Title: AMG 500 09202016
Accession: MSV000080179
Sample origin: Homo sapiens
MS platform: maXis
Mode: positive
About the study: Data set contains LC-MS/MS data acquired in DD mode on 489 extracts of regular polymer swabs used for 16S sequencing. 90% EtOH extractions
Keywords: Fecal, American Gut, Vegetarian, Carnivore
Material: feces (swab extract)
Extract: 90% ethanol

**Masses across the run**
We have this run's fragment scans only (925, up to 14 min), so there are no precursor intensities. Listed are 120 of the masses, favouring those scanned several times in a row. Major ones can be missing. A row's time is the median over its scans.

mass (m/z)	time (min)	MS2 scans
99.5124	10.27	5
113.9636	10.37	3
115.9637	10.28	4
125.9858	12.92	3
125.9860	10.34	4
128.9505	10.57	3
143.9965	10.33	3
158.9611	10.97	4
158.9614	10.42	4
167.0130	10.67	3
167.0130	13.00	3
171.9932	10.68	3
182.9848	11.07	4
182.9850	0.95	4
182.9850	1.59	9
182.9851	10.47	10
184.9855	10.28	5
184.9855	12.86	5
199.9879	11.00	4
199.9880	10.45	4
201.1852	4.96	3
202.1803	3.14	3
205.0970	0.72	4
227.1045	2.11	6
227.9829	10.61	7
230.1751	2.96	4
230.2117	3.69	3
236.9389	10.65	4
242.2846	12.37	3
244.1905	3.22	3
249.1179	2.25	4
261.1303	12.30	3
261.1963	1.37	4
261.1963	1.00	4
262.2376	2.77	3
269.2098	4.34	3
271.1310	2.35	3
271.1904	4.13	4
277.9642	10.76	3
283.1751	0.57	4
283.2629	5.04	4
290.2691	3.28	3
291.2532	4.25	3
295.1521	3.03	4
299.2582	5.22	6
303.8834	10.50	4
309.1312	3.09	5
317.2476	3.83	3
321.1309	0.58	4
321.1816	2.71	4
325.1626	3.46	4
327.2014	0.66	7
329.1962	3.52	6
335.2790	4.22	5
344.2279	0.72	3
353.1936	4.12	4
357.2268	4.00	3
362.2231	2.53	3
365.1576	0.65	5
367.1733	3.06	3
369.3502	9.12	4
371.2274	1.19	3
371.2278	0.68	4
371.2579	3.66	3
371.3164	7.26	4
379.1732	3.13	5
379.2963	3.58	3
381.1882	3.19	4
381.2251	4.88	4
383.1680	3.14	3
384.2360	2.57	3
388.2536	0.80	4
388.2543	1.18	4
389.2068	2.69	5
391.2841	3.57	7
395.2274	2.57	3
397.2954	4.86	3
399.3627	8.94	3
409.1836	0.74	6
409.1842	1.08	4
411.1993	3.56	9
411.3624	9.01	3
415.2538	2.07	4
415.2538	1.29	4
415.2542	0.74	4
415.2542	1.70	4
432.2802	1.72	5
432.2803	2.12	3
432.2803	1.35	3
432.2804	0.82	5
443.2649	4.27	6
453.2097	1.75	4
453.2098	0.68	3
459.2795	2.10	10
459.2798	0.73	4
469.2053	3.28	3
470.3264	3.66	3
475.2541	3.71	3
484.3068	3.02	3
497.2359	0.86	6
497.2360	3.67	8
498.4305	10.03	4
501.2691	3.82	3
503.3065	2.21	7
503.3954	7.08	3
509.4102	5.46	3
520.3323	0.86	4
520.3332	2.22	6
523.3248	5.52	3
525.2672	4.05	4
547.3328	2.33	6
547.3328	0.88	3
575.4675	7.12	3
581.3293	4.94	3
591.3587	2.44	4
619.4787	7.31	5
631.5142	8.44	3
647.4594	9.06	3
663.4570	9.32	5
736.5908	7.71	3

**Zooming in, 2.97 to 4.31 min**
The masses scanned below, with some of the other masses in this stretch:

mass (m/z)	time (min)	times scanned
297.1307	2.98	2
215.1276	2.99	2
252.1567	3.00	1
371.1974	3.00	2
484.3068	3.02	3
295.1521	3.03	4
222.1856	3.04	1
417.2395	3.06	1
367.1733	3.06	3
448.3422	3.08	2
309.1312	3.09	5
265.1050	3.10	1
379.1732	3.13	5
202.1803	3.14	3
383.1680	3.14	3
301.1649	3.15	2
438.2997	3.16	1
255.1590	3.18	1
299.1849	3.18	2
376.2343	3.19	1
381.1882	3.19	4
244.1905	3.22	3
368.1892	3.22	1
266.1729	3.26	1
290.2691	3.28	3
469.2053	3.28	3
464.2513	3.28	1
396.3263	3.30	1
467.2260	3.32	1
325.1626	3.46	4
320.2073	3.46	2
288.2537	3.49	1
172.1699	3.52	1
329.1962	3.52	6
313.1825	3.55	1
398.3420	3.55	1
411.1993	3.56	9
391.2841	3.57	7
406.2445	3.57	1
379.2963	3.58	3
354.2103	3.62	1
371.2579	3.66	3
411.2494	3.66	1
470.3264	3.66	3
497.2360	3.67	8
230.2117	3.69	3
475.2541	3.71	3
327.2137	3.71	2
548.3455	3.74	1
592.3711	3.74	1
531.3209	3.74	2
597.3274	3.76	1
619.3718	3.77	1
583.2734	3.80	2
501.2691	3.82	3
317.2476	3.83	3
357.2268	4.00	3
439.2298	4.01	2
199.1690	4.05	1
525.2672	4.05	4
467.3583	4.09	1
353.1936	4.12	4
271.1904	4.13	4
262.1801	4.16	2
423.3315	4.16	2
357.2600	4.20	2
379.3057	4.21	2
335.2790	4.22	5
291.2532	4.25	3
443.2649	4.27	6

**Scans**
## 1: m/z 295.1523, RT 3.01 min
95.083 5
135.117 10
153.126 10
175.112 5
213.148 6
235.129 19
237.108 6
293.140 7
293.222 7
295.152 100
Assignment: Best ion formula, uncertain: C14H24NaO5+. (p = 0.57).
Candidates for C14H24O5 [M+Na]+, with the chance of each: CC(=O)OC1CC(C(C)(C)O)C(OC(C)=O)CC1C, p=0.14; not listed, p=0.86
Peak assignments: 135.117 C10H15+; 153.126 C10H17O+; 175.112 C12H15O+; 213.148 C12H21O3+; 235.129 C12H20NaO3+; 237.108 C11H18NaO4+; 295.152 C14H24NaO5+ precursor

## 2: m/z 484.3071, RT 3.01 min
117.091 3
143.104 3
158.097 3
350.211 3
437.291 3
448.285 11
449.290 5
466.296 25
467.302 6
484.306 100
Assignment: Best ion formula, uncertain: C29H42NO5+. (p = 0.81).
Peak assignments: 117.091 C6H13O2+; 350.211 C23H28NO2+; 437.291 C28H39NO3+•; 448.285 C29H38NO3+; 466.296 C29H40NO4+; 484.306 C29H42NO5+ precursor

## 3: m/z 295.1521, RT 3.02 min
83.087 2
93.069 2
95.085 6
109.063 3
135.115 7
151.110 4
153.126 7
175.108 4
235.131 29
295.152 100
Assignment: Best ion formula, uncertain: C14H24NaO5+. This scan alone may not settle the call. (p = 0.80).
Candidates for C14H24O5 [M+Na]+, with the chance of each: CC(=O)OC1CC(C(C)(C)O)C(OC(C)=O)CC1C, p=0.09; COC(=O)CCC(CCCCCC(C)=O)OC(C)=O (in silico), p=0.03; not listed, p=0.88
Peak assignments: 93.069 C7H9+; 95.085 C7H11+; 109.063 C5H10NaO+; 151.110 C10H15O+; 153.126 C10H17O+; 175.108 C10H16NaO+; 235.131 C12H20NaO3+; 295.152 C14H24NaO5+ precursor

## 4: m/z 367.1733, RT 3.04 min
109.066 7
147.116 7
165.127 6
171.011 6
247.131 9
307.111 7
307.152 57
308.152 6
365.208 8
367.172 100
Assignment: Best ion formula, uncertain: C17H28NaO7+. (p = 0.59).
Peak assignments: 147.116 C11H15+; 165.127 C11H17O+; 307.152 C15H24NaO5+; 367.172 C17H28NaO7+ precursor

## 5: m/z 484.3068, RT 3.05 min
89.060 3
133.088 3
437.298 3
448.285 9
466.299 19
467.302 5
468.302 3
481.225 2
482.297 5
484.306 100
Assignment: Best ion formula, uncertain: C29H42NO5+. This scan alone may not settle the call.

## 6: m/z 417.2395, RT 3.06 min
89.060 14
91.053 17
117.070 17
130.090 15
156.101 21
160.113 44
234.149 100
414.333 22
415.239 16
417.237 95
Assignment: [M+H]+ of C23H32N2O5; a weak lead is ramipril, CCOC(=O)C(CCc1ccccc1)NC(C)C(=O)N1C(C(=O)O)CC2CCCC21 or something close to it. (p = 0.58). Likely class: Carboxylic acids and derivatives.
Peak assignments: 91.053 C7H7+; 117.070 C9H9+; 156.101 C8H14NO2+; 234.149 C14H20NO2+; 417.237 C23H33N2O5+ precursor

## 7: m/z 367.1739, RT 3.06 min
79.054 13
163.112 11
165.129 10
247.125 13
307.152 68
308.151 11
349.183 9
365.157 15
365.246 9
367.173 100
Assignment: Best ion formula, uncertain: C17H28NaO7+. This scan alone may not settle the call.

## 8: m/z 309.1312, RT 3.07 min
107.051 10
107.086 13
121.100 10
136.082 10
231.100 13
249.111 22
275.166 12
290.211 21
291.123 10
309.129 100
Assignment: Best ion formula, uncertain: C14H22NaO6+.

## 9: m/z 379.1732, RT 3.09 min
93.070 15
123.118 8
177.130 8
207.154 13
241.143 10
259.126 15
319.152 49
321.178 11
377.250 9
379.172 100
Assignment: Ion formula C18H28NaO7+; adduct and structure open. This scan alone may not settle the call.

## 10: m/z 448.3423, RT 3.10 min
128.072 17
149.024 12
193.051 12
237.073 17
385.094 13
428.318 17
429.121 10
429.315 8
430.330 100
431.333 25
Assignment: Ion formula C27H46NO4+; adduct and structure open.

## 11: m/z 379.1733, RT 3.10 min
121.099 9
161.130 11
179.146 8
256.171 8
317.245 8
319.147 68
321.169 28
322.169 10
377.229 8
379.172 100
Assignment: Ion formula C18H28NaO7+; adduct and structure open. This scan alone may not settle the call.

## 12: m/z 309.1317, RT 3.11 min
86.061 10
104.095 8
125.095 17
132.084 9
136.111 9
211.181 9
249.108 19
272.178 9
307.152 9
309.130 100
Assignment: Best ion formula, uncertain: C14H22NaO6+. This scan alone may not settle the call.

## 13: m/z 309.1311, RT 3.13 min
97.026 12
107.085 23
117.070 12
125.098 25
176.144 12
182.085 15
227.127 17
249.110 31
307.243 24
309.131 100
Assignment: Best ion formula, uncertain: C14H22NaO6+.

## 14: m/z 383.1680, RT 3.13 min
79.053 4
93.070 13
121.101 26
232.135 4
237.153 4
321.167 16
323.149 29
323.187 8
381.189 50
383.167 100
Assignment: Ion C17H28NaO8+, likely [M+Na]+ of C17H28O8; structure open. (p = 0.93). Likely class: Carboxylic acids and derivatives.
Candidates for C17H28O8 [M+Na]+, with the chance of each: 4,6,8-triacetyloxynonan-2-yl acetate, CC(=O)OC(C)CC(CC(CC(C)OC(C)=O)OC(C)=O)OC(C)=O, p=0.24; [5-acetyloxy-3,3-bis(2-acetyloxyethyl)pentyl] acetate, CC(=O)OCCC(CCOC(C)=O)(CCOC(C)=O)CCOC(C)=O, p=0.23; [(2R,3R,4R,5S)-3,4,5-triacetyloxynonan-2-yl] acetate, CCCCC(OC(C)=O)C(OC(C)=O)C(OC(C)=O)C(C)OC(C)=O, p=0.08; not listed, p=0.45
Peak assignments: 79.053 C6H7+; 93.070 C7H9+; 121.101 C9H13+; 321.167 C16H26NaO5+; 323.149 C17H23O6+; 383.167 C17H28NaO8+ precursor

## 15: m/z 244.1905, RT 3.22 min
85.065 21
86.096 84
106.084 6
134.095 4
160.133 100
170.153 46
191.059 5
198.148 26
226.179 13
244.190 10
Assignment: Ion C13H26NO3+, likely [M+H]+ of C13H25NO3; structure open. (p = 0.97). Likely class: Carboxylic acids and derivatives.
Candidates for C13H25NO3 [M+H]+, with the chance of each: ethyl (2S)-4-methyl-2-(pentanoylamino)pentanoate, CCCCC(=O)NC(CC(C)C)C(=O)OCC, p=0.10; ethyl 4-methyl-2-(3-methylbutanoylamino)pentanoate, CCOC(=O)C(CC(C)C)NC(=O)CC(C)C, p=0.05; not listed, p=0.85
Peak assignments: 85.065 C5H9O+; 86.096 C5H12N+; 160.133 C8H18NO2+; 170.153 C10H20NO+; 198.148 C11H20NO2+; 226.179 C13H24NO2+; 244.190 C13H26NO3+ precursor

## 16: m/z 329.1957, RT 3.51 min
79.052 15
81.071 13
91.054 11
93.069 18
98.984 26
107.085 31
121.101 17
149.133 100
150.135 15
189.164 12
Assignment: Ion C17H29O6+, likely [M+H]+ of C17H28O6; structure open. (p = 0.91).
Peak assignments: 91.054 C7H7+; 93.069 C7H9+; 107.085 C8H11+; 121.101 C9H13+; 149.133 C11H17+; 189.164 C14H21+

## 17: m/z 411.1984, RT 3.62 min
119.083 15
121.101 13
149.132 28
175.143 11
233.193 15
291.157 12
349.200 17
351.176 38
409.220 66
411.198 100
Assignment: Best ion formula, uncertain: C19H32NaO8+.

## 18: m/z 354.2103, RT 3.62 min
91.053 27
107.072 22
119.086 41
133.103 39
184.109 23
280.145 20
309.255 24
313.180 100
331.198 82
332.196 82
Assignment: By mass alone: 119.086 C9H11+, 91.053 C7H7+. Commonly read as 91.053 (benzyl or tropylium), though other structures fit.

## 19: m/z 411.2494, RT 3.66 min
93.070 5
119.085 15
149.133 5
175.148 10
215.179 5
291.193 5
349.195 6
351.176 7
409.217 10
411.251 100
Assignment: Best ion formula, uncertain: C24H36NaO4+. This scan alone may not settle the call. (p = 0.75).
Peak assignments: 93.070 C7H9+; 119.085 C9H11+; 149.133 C11H17+; 175.148 C13H19+; 215.179 C16H23+; 291.193 C16H28NaO3+; 411.251 C24H36NaO4+ precursor

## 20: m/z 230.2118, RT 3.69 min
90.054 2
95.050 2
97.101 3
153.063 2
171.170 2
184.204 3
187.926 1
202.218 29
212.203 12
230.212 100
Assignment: Ion formula C13H28NO2+; adduct and structure open. This scan alone may not settle the call.

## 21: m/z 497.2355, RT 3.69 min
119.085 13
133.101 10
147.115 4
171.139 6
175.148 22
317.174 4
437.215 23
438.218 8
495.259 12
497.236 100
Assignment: Best ion formula, uncertain: C23H38NaO10+. (p = 0.68).
Peak assignments: 119.085 C9H11+; 133.101 C10H13+; 171.139 C10H19O2+; 175.148 C13H19+; 437.215 C21H34NaO8+; 497.236 C23H38NaO10+ precursor

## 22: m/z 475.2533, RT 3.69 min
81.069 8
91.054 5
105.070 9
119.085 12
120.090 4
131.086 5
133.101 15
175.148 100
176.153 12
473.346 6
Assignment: Best ion formula, uncertain: C23H39O10+. This scan alone may not settle the call. (p = 0.59).
Peak assignments: 81.069 C6H9+; 91.054 C7H7+; 105.070 C8H9+; 119.085 C9H11+; 131.086 C10H11+; 133.101 C10H13+; 175.148 C13H19+

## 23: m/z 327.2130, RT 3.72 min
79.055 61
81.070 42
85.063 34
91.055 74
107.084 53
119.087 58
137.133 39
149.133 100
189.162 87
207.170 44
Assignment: By mass alone: 137.133 C10H17+, 91.055 C7H7+, 81.070 C6H9+, 79.055 C6H7+. Commonly read as 91.055 (benzyl or tropylium), though other structures fit.

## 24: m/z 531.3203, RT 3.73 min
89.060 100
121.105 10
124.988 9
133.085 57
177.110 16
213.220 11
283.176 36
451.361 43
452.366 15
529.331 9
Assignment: [M+H]+ of C24H50O10S; a weak lead is CCCCCCCCCCCCOCCOCCOCCOCCOCCOCCOS(=O)(=O)O or something close to it. (p = 0.54).
Peak assignments: 89.060 C4H9O2+; 133.085 C6H13O3+; 213.220 C14H29O+; 283.176 C12H27O7+; 451.361 C24H51O7+

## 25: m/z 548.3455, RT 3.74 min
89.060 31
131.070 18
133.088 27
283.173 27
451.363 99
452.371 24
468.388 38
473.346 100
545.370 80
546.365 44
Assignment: Best ion formula, uncertain: C24H54NO10S+. This ion alone may not settle the call.

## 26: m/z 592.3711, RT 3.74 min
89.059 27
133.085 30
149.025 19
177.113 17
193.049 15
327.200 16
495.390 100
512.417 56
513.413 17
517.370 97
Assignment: Best ion formula, uncertain: C26H58NO11S+. This ion alone may not settle the call. (p = 0.52).
Peak assignments: 89.059 C4H9O2+; 133.085 C6H13O3+; 177.113 C11H15NO+•; 193.049 C10H9O4+; 327.200 C14H31O8+; 495.390 C26H55O8+

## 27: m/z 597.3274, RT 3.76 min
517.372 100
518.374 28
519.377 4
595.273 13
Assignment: [M+Na]+ of C26H54O11S; a weak lead is CCCCCCCCCCCCOCCOCCOCCOCCOCCOCCOCCOS(=O)(=O)O or something close to it. This ion alone may not settle the call. (p = 0.61).
Peak assignments: 517.372 C26H54NaO8+

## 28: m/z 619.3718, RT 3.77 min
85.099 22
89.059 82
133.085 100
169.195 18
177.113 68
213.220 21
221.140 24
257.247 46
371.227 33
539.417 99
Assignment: Ion C28H59O12S+, likely [M+H]+ of C28H58O12S; structure open. (p = 0.79).
Candidates for C28H58O12S [M+H]+, with the chance of each: CCCCCCCCCCCCOCCOCCOCCOCCOCCOCCOCCOCCOS(=O)(=O)O, p=0.49; not listed, p=0.51
Peak assignments: 89.059 C4H9O2+; 133.085 C6H13O3+; 169.195 C12H25+; 177.113 C8H17O4+; 213.220 C14H29O+; 257.247 C16H33O2+; 371.227 C16H35O9+; 539.417 C28H59O9+

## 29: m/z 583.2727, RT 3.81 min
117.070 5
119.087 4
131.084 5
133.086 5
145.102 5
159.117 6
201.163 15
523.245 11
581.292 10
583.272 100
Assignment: Best ion formula, uncertain: C27H44NaO12+. This scan alone may not settle the call.

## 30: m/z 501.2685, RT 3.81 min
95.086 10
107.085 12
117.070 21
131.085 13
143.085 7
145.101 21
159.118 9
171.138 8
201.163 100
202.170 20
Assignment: Ion C25H41O10+, likely [M+H]+ of C25H40O10; structure open. (p = 0.79).
Peak assignments: 95.086 C7H11+; 107.085 C8H11+; 117.070 C9H9+; 131.085 C10H11+; 143.085 C11H11+; 145.101 C11H13+; 171.138 C10H19O2+; 201.163 C15H21+; 202.170 C15H22+•

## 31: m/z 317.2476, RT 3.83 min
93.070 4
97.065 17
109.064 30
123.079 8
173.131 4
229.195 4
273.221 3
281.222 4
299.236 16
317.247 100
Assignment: Ion C21H33O2+, likely [M+H]+ of C21H32O2; structure open. (p = 1.00). Likely class: Steroids and steroid derivatives.
Candidates for C21H32O2 [M+H]+, with the chance of each: 20-hydroxypregn-4-en-3-one, CC(O)C1CCC2C3CCC4=CC(=O)CCC4(C)C3CCC12C, p=0.40; Calusterone, CC1CC2=CC(=O)CCC2(C)C2CCC3(C)C(CCC3(C)O)C12, p=0.20; Ethyltestosterone, CCC1(O)CCC2C3CCC4=CC(=O)CCC4(C)C3CCC21C, p=0.05; CC1CC2=CC(=O)CCC2(C)C2CCC3(C)C(O)CCC3C12C, p=0.05; 17beta-Hydroxy-6alpha,17-dimethylandrost-4-en-3-one, CC1CC2C(CCC3(C)C2CCC3(C)O)C2(C)CCC(=O)C=C12, p=0.04; not listed, p=0.26
Peak assignments: 93.070 C7H9+; 97.065 C6H9O+; 109.064 C7H9O+; 229.195 C17H25+; 273.221 C19H29O+; 299.236 C21H31O+; 317.247 C21H33O2+ precursor

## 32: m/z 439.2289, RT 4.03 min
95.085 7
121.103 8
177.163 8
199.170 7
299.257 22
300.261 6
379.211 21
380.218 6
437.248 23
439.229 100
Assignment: Ion C21H36NaO8+, likely [M+Na]+ of C21H36O8; structure open. (p = 0.95).
Peak assignments: 95.085 C7H11+; 177.163 C13H21+; 199.170 C12H23O2+; 299.257 C18H35O3+; 379.211 C21H31O6+; 439.229 C21H36NaO8+ precursor

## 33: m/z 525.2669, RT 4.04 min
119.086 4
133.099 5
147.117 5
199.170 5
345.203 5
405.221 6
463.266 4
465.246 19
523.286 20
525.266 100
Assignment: Best ion formula, uncertain: C25H42NaO10+. This scan alone may not settle the call. (p = 0.73).
Peak assignments: 147.117 C11H15+; 199.170 C12H23O2+; 345.203 C19H30NaO4+; 405.221 C21H34NaO6+; 463.266 C24H40NaO7+; 465.246 C23H38NaO8+; 525.266 C25H42NaO10+ precursor

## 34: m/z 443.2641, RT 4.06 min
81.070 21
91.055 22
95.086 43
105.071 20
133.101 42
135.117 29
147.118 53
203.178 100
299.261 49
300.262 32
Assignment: Best ion formula, uncertain: C23H39O8+. (p = 0.56).
Candidates for C23H38O8 [M+H]+, with the chance of each: Cochliobolin E, CC(=O)OCC1C2C(COC3OC(CO)C(O)C(O)C3O)=C(C)C1(C)CCC2C(C)C, p=0.11; not listed, p=0.89
Peak assignments: 81.070 C6H9+; 91.055 C7H7+; 95.086 C7H11+; 133.101 C10H13+; 135.117 C10H15+; 147.118 C11H15+; 203.178 C15H23+

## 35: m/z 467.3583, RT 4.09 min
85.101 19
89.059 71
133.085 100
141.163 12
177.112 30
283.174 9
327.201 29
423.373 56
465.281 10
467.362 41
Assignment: Ion C24H51O8+, likely [M+H]+ of C24H50O8; structure open. (p = 0.93). Likely class: Organooxygen compounds.
Candidates for C24H50O8 [M+H]+, with the chance of each: CCCCCCCCCCOCCOCCOCCOCCOCCOCCOCCO, p=0.16; not listed, p=0.84
Peak assignments: 85.101 C6H13+; 89.059 C4H9O2+; 133.085 C6H13O3+; 141.163 C10H21+; 177.112 C8H17O4+; 283.174 C12H27O7+; 327.201 C14H31O8+; 467.362 C24H51O8+ precursor

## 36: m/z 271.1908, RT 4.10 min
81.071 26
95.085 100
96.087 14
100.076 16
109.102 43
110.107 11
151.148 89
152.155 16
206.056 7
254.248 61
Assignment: Ion C15H27O4+, likely [M+H]+ of C15H26O4; structure open. This scan alone may not settle the call. (p = 0.84).
Peak assignments: 95.085 C7H11+; 151.148 C11H19+

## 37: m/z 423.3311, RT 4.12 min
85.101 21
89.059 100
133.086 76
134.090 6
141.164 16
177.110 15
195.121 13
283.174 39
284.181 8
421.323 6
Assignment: [M+H]+ of C22H46O7; a weak lead is CCCCCCCCCCOCCOCCOCCOCCOCCOCCO or something close to it. (p = 0.60). Likely class: Organooxygen compounds.
Peak assignments: 85.101 C6H13+; 89.059 C4H9O2+; 133.086 C6H13O3+; 141.164 C10H21+; 195.121 C8H19O5+; 283.174 C12H27O7+

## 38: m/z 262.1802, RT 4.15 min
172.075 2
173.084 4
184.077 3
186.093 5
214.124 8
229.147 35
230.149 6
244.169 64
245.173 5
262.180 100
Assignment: Ion C16H24NO2+, likely [M+H]+ of C16H23NO2; structure open. This scan alone may not settle the call. (p = 0.79).
Peak assignments: 244.169 C16H22NO+; 262.180 C16H24NO2+ precursor

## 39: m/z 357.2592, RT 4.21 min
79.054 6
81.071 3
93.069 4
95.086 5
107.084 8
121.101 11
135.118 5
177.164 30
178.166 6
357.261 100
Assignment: By mass alone: 121.101 C9H13+, 95.086 C7H11+, 79.054 C6H7+.

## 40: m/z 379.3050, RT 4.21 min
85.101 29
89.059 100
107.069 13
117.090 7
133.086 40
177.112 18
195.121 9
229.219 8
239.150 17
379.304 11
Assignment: Ion C20H43O6+, likely [M+H]+ of C20H42O6; structure open. (p = 0.93). Likely class: Organooxygen compounds.
Peak assignments: 85.101 C6H13+; 89.059 C4H9O2+; 107.069 C4H11O3+; 117.090 C6H13O2+; 133.086 C6H13O3+; 177.112 C8H17O4+; 195.121 C8H19O5+; 379.304 C20H43O6+ precursor

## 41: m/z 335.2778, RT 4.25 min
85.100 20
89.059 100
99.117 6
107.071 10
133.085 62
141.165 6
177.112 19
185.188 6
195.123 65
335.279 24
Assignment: [M+H]+ of C18H38O5; a weak lead is 2-[2-[2-(2-decoxyethoxy)ethoxy]ethoxy]ethanol, CCCCCCCCCCOCCOCCOCCOCCO or something close to it. (p = 0.55). Likely class: Organooxygen compounds.
Peak assignments: 85.100 C6H13+; 99.117 C7H15+; 107.071 C4H11O3+; 195.123 C8H19O5+; 335.279 C18H39O5+ precursor

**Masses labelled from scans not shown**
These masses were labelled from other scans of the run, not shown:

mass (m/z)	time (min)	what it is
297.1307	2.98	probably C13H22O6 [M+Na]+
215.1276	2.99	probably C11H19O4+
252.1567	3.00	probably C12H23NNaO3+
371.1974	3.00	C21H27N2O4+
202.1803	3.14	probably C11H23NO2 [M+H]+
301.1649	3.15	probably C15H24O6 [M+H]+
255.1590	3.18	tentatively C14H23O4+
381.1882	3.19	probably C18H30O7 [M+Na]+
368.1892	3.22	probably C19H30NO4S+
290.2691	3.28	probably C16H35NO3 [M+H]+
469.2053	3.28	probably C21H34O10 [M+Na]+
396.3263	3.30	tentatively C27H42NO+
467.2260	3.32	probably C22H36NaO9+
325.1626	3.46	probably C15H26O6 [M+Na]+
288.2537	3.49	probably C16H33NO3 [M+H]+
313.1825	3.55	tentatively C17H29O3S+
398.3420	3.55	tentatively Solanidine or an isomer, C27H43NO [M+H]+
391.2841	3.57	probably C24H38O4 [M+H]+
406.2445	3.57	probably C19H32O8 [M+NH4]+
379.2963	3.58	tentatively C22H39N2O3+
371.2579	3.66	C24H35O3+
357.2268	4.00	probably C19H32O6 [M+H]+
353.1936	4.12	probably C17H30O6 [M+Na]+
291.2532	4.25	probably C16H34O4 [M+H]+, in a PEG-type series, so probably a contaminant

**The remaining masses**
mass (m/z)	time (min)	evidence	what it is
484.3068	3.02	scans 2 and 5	tentatively C29H42NO5+
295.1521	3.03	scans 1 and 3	tentatively C14H24NaO5+
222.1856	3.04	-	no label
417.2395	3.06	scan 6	tentatively ramipril or an isomer, C23H32N2O5 [M+H]+
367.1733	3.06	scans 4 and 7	tentatively C17H28NaO7+
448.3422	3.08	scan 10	probably C27H46NO4+
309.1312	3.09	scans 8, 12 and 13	tentatively C14H22NaO6+
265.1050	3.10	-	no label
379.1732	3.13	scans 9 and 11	probably C18H28NaO7+
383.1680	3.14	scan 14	probably C17H28O8 [M+Na]+
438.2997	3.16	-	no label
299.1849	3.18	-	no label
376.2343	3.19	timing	probably [M+NH4]+ of the molecule that gives 381.1882 (C18H30O7)
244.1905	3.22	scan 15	probably C13H25NO3 [M+H]+
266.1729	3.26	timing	probably [M+Na]+ of the molecule that gives 244.1905 (C13H25NO3)
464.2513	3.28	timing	probably [M+NH4]+ of the molecule that gives 469.2053 (C21H34O10)
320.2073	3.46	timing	probably [M+NH4]+ of the molecule that gives 325.1626 (C15H26O6)
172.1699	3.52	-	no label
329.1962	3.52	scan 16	probably C17H28O6 [M+H]+
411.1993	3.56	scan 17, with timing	probably [M+Na]+ of the molecule that gives 406.2445 (C19H32O8)
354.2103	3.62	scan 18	no label
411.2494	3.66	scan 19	tentatively C24H36NaO4+
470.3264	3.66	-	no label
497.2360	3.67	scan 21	tentatively C23H38NaO10+
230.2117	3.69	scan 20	probably C13H28NO2+
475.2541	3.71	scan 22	tentatively C23H39O10+
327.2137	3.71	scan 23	no label
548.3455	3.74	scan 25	tentatively C24H54NO10S+
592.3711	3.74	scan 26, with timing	probably [M+NH4]+ of the molecule that gives 597.3274 (tentatively CCCCCCCCCCCCOCCOCCOCCOCCOCCOCCOCCOS(=O)(=O)O or an isomer), usually a lab contaminant
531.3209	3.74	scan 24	tentatively CCCCCCCCCCCCOCCOCCOCCOCCOCCOCCOS(=O)(=O)O or an isomer, C24H50O10S [M+H]+, usually a lab contaminant
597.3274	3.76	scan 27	tentatively CCCCCCCCCCCCOCCOCCOCCOCCOCCOCCOCCOS(=O)(=O)O or an isomer, C26H54O11S [M+Na]+, usually a lab contaminant
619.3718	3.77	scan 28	probably C28H58O12S [M+H]+
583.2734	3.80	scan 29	tentatively C27H44NaO12+
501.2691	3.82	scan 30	probably C25H40O10 [M+H]+
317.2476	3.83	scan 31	probably C21H32O2 [M+H]+
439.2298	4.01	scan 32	probably C21H36O8 [M+Na]+
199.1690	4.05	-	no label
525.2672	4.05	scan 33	tentatively C25H42NaO10+
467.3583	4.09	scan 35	probably C24H50O8 [M+H]+, in a PEG-type series, so probably a contaminant
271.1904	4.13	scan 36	probably C15H26O4 [M+H]+
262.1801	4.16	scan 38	probably C16H23NO2 [M+H]+
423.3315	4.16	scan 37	tentatively CCCCCCCCCCOCCOCCOCCOCCOCCOCCO or an isomer, C22H46O7 [M+H]+, usually a lab contaminant
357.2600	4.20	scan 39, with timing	probably [M+Na]+ of the molecule that gives 335.2790 (C18H38O5), usually a lab contaminant
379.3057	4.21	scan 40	probably C20H42O6 [M+H]+, in a PEG-type series, so probably a contaminant
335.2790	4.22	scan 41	tentatively 2-[2-[2-(2-decoxyethoxy)ethoxy]ethoxy]ethanol or an isomer, C18H38O5 [M+H]+, usually a lab contaminant
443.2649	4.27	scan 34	tentatively C23H39O8+

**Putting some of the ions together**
- At 3.19 min, 2 masses probably come from one molecule, C18H30O7: 381.1882 [M+Na]+ and 376.2343 [M+NH4]+.
- At 3.22 min, 2 masses probably come from one molecule, C13H25NO3: 244.1905 [M+H]+ and 266.1729 [M+Na]+.
- At 3.28 min, 2 masses probably come from one molecule, C21H34O10: 469.2053 [M+Na]+ and 464.2513 [M+NH4]+.
- At 3.46 min, 2 masses probably come from one molecule, C15H26O6: 325.1626 [M+Na]+ and 320.2073 [M+NH4]+.
- At 3.57 min, 2 masses probably come from one molecule, C19H32O8: 406.2445 [M+NH4]+ and 411.1993 [M+Na]+.
- At 3.76 min, 2 masses probably come from one molecule, tentatively CCCCCCCCCCCCOCCOCCOCCOCCOCCOCCOCCOS(=O)(=O)O or an isomer (C26H54O11S), usually a lab contaminant: 597.3274 [M+Na]+ and 592.3711 [M+NH4]+.
- At 4.22 min, 2 masses probably come from one molecule, tentatively 2-[2-[2-(2-decoxyethoxy)ethoxy]ethoxy]ethanol or an isomer (C18H38O5), usually a lab contaminant: 335.2790 [M+H]+ and 357.2600 [M+Na]+.